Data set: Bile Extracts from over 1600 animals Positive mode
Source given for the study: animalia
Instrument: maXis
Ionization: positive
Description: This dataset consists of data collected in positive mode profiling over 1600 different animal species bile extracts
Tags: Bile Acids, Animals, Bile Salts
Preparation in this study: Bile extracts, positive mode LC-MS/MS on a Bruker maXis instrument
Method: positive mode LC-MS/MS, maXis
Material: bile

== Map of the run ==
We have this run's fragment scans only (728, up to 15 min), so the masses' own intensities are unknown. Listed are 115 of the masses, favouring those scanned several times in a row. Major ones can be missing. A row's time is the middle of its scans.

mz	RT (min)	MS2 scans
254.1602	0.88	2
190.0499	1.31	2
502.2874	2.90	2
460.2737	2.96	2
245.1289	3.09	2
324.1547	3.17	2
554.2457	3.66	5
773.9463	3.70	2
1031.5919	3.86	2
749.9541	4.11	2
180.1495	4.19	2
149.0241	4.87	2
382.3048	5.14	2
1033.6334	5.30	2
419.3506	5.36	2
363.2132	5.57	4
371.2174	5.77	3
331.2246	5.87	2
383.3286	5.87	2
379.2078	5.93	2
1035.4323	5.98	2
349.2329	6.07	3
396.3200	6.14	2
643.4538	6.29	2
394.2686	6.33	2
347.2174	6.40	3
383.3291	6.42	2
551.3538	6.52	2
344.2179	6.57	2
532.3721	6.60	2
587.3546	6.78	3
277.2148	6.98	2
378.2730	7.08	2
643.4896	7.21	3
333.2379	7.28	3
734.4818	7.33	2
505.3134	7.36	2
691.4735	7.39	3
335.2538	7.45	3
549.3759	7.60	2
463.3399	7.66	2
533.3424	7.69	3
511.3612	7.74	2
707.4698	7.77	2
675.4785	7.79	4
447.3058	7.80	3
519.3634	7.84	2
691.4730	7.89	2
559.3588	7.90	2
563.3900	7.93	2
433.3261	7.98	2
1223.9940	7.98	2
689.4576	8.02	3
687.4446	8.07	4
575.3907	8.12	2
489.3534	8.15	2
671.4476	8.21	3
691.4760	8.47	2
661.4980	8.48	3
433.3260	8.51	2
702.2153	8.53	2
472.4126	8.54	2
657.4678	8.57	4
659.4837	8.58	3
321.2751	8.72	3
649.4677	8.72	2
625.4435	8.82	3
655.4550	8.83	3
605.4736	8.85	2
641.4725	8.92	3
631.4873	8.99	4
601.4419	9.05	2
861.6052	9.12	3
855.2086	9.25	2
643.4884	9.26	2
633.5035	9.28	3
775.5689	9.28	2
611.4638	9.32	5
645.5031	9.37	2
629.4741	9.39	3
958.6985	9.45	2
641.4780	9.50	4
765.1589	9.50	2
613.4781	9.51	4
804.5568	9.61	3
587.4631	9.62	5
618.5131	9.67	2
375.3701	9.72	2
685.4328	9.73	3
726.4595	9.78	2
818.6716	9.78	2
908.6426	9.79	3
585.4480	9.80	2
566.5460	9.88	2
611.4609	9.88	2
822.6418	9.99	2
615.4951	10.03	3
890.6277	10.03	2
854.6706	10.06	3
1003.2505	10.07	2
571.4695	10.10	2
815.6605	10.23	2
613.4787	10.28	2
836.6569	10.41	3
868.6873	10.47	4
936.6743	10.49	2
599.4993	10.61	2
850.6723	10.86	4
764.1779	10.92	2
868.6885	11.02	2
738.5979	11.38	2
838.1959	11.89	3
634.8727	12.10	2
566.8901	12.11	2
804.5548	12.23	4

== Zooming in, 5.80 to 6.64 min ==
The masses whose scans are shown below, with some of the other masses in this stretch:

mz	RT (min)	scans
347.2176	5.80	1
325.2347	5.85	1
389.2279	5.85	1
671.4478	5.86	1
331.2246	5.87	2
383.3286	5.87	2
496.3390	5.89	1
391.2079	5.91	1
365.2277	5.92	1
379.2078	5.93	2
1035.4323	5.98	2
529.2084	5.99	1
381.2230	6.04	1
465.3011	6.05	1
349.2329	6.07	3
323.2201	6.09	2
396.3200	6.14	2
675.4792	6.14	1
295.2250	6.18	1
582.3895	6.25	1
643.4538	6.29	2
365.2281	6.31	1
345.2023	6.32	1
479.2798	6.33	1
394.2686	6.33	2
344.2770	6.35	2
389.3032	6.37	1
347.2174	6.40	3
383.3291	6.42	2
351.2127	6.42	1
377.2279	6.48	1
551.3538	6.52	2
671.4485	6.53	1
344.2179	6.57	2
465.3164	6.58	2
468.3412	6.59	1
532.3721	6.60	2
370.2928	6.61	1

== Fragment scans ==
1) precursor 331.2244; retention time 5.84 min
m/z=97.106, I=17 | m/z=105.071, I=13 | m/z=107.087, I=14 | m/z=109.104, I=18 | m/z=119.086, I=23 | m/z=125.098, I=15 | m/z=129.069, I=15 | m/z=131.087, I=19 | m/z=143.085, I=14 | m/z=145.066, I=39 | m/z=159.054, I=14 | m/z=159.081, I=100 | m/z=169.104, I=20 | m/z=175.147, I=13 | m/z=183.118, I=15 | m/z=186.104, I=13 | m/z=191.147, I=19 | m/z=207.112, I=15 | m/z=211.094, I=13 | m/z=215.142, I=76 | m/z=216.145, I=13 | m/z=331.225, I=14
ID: Best ion formula, uncertain: C21H31O3+.

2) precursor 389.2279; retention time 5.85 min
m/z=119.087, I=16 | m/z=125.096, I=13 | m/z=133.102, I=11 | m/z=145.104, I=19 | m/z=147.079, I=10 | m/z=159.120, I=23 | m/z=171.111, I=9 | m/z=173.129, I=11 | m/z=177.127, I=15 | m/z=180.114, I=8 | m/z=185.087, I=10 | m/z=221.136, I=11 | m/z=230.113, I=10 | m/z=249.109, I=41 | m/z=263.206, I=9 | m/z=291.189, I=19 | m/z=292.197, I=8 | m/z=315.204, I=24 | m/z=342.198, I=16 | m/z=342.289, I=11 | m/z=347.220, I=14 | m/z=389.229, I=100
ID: Best ion formula, uncertain: C21H34NaO5+.

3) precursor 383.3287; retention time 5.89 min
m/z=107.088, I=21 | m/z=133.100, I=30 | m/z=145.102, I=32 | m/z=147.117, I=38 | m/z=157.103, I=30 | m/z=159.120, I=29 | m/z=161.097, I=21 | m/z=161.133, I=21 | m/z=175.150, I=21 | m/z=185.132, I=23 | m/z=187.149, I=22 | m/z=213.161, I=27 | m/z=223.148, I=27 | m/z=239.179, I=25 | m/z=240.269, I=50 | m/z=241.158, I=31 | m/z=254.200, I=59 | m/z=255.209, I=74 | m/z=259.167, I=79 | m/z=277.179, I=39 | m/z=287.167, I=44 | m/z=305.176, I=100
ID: Best ion formula, uncertain: C27H43O+. Some main peaks are unassigned, so the spectrum may be mixed.

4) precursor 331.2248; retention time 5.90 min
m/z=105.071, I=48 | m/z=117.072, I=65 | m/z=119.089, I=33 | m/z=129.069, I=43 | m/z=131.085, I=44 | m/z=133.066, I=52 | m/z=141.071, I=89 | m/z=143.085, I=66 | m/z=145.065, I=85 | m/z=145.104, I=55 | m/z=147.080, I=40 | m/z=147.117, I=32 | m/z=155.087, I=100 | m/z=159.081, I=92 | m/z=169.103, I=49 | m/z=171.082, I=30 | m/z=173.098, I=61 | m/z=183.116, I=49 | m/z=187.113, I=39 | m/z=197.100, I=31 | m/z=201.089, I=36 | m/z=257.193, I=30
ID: Composition C21H31O3+; not identified further.
Peak assignments:
- 105.071: C8H9+
- 131.085: C10H11+
- 141.071: C11H9+
- 143.085: C11H11+
- 145.065: C10H9O+
- 147.080: C10H11O+
- 147.117: C11H15+
- 155.087: C12H11+
- 159.081: C11H11O+
- 183.116: C14H15+
- 187.113: C13H15O+

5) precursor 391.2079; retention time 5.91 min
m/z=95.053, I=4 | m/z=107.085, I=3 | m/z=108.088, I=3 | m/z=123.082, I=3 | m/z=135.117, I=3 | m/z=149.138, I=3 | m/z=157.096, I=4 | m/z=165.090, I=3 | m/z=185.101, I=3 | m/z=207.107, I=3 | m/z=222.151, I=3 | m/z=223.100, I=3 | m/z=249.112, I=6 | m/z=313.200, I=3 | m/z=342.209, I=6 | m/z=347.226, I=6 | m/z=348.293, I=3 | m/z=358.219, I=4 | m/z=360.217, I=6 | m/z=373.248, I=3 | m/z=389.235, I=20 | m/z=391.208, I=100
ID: Best ion formula, uncertain: C20H32NaO6+.

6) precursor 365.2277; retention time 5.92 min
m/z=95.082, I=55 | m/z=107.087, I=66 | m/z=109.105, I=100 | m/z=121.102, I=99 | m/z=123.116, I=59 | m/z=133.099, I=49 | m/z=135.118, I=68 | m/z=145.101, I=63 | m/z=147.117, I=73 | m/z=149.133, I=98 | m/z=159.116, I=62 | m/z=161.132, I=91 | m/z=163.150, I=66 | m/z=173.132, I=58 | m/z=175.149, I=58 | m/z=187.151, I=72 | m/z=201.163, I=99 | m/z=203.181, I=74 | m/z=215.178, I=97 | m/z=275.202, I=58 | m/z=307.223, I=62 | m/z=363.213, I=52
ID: Fragments with one fitting formula: 161.132 C12H17+, 149.133 C11H17+, 147.117 C11H15+, 145.101 C11H13+, 135.118 C10H15+, 123.116 C9H15+, 121.102 C9H13+.

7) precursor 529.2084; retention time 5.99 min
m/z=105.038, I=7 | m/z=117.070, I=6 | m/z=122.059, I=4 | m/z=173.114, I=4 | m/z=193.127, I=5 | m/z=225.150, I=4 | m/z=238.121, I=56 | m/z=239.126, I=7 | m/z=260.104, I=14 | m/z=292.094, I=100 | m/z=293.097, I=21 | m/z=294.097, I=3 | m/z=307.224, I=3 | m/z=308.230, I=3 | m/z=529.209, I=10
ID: Asperphenamate, O=C(NC(COC(=O)C(Cc1ccccc1)NC(=O)c1ccccc1)Cc1ccccc1)c1ccccc1; C32H30N2O4, [M+Na]+. No standard was run. Class: Carboxylic acids and derivatives.
Peak assignments:
- 117.070: C9H9+
- 225.150: C13H21O3+
- 238.121: C14H17NNaO+
- 260.104: C16H15NNaO+
- 292.094: C16H15NNaO3+
- 529.209: precursor
Ranked candidates for C32H30N2O4 [M+Na]+:
- Asperphenamate, O=C(NC(COC(=O)C(Cc1ccccc1)NC(=O)c1ccccc1)Cc1ccccc1)c1ccccc1 (95%)
- something else (5%)

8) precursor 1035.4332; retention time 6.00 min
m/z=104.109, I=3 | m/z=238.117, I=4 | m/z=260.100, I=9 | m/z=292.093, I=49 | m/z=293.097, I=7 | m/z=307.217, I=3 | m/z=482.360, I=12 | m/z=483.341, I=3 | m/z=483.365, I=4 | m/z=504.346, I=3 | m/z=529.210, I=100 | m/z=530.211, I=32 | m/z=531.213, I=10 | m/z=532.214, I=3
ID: Elutes with scan 7, and together they fit one molecule, C32H30N2O4, as [M+Na]+ there and [2M+Na]+ here. That would make the ion C64H60N4NaO8+.

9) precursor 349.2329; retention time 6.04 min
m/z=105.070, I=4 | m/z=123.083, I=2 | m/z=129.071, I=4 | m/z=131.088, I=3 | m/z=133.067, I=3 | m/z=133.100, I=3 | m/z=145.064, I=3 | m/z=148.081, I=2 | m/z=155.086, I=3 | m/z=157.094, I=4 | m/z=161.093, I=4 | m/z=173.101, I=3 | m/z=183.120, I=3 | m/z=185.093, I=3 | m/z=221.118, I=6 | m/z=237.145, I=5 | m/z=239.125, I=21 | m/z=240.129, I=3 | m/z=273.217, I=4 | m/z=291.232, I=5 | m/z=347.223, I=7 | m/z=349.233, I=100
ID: Fragments with one fitting formula: 105.070 C8H9+.

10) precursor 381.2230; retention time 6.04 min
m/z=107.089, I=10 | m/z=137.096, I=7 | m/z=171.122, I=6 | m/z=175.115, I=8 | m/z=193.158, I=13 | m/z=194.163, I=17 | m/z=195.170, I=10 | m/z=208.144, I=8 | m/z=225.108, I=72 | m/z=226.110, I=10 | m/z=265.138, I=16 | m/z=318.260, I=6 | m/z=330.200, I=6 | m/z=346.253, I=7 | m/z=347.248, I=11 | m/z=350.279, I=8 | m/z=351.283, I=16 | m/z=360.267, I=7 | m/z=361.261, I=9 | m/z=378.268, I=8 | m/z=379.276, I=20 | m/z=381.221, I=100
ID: Unknown.

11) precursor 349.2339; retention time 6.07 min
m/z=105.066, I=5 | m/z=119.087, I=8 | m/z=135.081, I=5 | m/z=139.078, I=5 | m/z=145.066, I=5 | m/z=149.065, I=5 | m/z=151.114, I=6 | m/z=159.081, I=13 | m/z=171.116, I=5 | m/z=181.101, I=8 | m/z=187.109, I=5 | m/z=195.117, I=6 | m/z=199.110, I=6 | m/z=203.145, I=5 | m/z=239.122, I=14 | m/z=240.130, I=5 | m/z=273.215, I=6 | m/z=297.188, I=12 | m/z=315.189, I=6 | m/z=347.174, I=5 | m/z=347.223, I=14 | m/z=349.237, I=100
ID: Fragments with one fitting formula: 135.081 C9H11O+, 119.087 C9H11+, 105.066 C3H9N2O2+.

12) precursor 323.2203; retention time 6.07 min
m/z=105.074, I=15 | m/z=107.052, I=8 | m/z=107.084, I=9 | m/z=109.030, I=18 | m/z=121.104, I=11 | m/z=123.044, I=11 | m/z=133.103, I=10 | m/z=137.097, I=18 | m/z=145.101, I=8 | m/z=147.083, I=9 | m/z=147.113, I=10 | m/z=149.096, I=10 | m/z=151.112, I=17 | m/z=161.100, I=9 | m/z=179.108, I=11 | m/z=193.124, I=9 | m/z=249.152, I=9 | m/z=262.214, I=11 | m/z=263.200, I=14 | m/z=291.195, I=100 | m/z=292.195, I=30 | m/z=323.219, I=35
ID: Best ion formula, uncertain: C19H31O4+.
Peak assignments:
- 123.044: C7H7O2+
- 137.097: C9H13O+
- 145.101: C11H13+
- 149.096: C10H13O+
- 151.112: C10H15O+
- 179.108: C11H15O2+
- 263.200: C17H27O2+ (C2H4O2 lost)
- 291.195: C18H27O3+ (CH4O lost)
- 323.219: precursor

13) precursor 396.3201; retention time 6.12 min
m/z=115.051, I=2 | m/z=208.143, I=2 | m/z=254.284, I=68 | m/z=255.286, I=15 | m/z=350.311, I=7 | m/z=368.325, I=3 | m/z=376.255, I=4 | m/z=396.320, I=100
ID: Ranked ion formulas (unconfirmed): C22H42N3O3+ 0.39.

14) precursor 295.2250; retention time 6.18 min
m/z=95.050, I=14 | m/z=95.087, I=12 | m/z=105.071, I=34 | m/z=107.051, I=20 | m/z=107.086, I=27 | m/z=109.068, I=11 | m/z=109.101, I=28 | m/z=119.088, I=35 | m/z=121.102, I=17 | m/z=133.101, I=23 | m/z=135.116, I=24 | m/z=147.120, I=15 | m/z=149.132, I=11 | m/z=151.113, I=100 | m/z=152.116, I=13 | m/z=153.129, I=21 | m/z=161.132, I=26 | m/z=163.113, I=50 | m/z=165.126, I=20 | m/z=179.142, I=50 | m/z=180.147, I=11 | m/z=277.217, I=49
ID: Composition C18H31O3+; not identified further.
Peak assignments:
- 95.050: C6H7O+
- 107.086: C8H11+
- 109.101: C8H13+
- 121.102: C9H13+
- 133.101: C10H13+
- 149.132: C11H17+
- 151.113: C10H15O+
- 153.129: C10H17O+
- 161.132: C12H17+
- 165.126: C11H17O+
- 277.217: C18H29O2+ (H2O lost)

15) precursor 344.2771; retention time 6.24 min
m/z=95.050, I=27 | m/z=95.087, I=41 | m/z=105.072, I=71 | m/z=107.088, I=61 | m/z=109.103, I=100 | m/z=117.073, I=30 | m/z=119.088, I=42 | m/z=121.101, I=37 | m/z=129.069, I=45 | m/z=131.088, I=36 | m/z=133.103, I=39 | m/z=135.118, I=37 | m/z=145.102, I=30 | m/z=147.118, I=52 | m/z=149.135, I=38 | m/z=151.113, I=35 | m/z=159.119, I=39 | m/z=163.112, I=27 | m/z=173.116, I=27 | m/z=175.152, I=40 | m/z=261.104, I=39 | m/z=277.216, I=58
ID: Fragments with one fitting formula: 121.101 C9H13+, 95.050 C6H7O+.

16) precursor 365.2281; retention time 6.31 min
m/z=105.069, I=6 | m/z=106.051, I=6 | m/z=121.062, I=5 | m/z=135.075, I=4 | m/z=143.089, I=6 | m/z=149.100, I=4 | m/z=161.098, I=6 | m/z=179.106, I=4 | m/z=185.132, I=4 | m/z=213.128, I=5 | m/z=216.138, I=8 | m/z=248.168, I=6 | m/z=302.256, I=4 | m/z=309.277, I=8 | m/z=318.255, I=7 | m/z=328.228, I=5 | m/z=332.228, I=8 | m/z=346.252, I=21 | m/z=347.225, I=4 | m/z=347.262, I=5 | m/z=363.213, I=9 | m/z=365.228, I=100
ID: Fragments with one fitting formula: 106.051 C3H8NO3+, 105.069 C8H9+.

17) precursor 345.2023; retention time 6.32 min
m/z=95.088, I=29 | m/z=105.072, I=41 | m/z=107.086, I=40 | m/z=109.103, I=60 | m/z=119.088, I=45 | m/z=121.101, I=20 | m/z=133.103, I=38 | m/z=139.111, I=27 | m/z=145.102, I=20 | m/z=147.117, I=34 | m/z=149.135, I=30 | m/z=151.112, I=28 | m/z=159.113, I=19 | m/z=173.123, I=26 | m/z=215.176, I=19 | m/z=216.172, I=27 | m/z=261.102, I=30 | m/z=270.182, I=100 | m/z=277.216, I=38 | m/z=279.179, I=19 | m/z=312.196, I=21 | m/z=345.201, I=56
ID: Fragments with one fitting formula: 151.112 C10H15O+, 147.117 C11H15+, 145.102 C11H13+, 121.101 C9H13+, 107.086 C8H11+.

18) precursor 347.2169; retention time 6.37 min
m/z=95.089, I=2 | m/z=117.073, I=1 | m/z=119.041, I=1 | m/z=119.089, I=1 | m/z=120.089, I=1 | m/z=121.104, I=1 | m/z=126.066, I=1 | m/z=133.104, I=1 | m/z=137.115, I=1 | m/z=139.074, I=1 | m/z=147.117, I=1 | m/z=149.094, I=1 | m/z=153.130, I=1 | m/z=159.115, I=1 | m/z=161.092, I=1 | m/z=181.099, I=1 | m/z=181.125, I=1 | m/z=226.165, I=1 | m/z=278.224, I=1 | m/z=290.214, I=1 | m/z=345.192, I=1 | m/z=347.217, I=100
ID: Fragments with one fitting formula: 147.117 C11H15+.

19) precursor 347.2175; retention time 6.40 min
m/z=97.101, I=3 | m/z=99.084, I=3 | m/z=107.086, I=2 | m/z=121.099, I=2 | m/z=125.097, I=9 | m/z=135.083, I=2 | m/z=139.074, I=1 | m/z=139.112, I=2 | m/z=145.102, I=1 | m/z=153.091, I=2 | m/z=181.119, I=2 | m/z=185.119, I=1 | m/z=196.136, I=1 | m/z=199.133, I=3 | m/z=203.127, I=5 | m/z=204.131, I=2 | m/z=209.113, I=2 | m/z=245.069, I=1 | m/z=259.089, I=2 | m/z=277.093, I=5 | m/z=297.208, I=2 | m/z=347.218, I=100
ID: Fragments with one fitting formula: 145.102 C11H13+, 107.086 C8H11+, 97.101 C7H13+.

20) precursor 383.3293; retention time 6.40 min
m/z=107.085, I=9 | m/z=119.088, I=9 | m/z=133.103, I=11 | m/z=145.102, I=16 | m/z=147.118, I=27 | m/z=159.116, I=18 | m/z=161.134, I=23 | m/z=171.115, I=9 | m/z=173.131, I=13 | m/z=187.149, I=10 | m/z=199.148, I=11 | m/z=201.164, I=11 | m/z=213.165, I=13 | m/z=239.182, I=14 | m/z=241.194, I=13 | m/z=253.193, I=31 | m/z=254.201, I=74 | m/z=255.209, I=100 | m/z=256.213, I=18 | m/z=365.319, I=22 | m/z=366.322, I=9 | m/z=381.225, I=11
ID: Composition C27H43O+; not identified further. Class: Steroids and steroid derivatives.
Peak assignments:
- 107.085: C8H11+
- 145.102: C11H13+
- 147.118: C11H15+
- 159.116: C12H15+
- 187.149: C14H19+
- 199.148: C15H19+
- 201.164: C15H21+
- 213.165: C16H21+
- 241.194: C18H25+
- 255.209: C19H27+
- 365.319: C27H41+ (H2O lost)

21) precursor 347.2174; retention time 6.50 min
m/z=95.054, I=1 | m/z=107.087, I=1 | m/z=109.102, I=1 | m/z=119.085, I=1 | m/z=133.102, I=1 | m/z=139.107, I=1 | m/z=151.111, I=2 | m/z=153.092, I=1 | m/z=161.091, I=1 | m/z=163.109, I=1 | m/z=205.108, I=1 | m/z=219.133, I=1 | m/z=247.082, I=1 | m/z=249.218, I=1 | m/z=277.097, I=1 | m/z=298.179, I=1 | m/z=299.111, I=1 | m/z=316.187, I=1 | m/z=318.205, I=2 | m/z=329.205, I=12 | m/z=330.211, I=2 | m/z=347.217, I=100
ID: Fragments with one fitting formula: 161.091 C6H13N2O3+, 153.092 C9H13O2+, 133.102 C10H13+, 119.085 C9H11+, 109.102 C8H13+. Ranked ion formulas (unconfirmed): C16H31N2O6+ 0.35.

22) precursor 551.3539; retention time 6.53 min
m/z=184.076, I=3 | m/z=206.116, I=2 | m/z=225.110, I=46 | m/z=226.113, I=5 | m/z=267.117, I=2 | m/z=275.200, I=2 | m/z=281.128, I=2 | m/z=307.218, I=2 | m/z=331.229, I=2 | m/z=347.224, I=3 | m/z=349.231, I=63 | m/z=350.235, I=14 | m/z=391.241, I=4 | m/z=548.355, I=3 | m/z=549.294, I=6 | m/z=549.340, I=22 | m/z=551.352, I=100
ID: Best ion formula, uncertain: C29H52NaO8+. A better scan would help confirm this.

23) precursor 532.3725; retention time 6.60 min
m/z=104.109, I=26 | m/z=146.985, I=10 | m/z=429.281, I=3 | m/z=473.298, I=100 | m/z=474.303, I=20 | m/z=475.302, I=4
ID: C26H56NNaO6P+; most likely C26H56NO6P as [M+Na]+. No structure assigned. Class: Glycerophospholipids.
Peak assignments:
- 146.985: C4H4O4P+
- 473.298: C23H47NaO6P+ (C3H9N lost)
Ranked candidates for C26H56NO6P [M+Na]+:
- CCCCCCCCCCCCCCCCCOCC(COP(=O)([O-])OCC[N+](C)(C)C)OC (7%)
- 1-O-Hexadecyl-2-O-ethyl-glycero-3-phosphocholine, CCCCCCCCCCCCCCCCOCC(COP(=O)([O-])OCC[N+](C)(C)C)OCC (4%)
- something else (89%)

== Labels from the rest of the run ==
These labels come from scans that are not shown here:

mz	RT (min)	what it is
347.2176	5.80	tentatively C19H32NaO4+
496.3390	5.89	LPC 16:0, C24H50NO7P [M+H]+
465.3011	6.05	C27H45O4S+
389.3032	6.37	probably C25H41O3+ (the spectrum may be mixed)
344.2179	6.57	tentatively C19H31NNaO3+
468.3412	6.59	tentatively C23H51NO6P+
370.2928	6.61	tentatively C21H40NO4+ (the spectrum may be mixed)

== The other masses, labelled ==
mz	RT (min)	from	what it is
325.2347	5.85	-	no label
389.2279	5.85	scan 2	tentatively C21H34NaO5+
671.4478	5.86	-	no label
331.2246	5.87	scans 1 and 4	tentatively C21H31O3+
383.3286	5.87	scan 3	tentatively C27H43O+ (the spectrum may be mixed)
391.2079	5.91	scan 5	tentatively C20H32NaO6+
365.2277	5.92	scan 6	no label
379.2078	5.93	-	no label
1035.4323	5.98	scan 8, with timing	probably [2M+Na]+ of the molecule that gives 529.2084 (Asperphenamate)
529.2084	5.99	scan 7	Asperphenamate, C32H30N2O4 [M+Na]+
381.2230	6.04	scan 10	no label
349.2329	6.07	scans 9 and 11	no label
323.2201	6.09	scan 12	tentatively C19H31O4+
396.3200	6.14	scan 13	no label
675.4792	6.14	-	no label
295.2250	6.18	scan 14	C18H31O3+
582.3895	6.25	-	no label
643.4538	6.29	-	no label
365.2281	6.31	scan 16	no label
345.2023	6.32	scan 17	no label
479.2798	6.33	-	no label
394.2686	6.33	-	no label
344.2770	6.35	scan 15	no label
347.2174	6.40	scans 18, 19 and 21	no label
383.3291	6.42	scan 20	C27H43O+
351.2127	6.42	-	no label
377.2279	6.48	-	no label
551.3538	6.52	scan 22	tentatively C29H52NaO8+
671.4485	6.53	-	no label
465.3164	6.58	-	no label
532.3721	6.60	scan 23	probably C26H56NO6P [M+Na]+

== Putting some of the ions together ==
- At 5.99 min, 2 masses probably come from one molecule, Asperphenamate (C32H30N2O4): 529.2084 [M+Na]+ and 1035.4323 [2M+Na]+.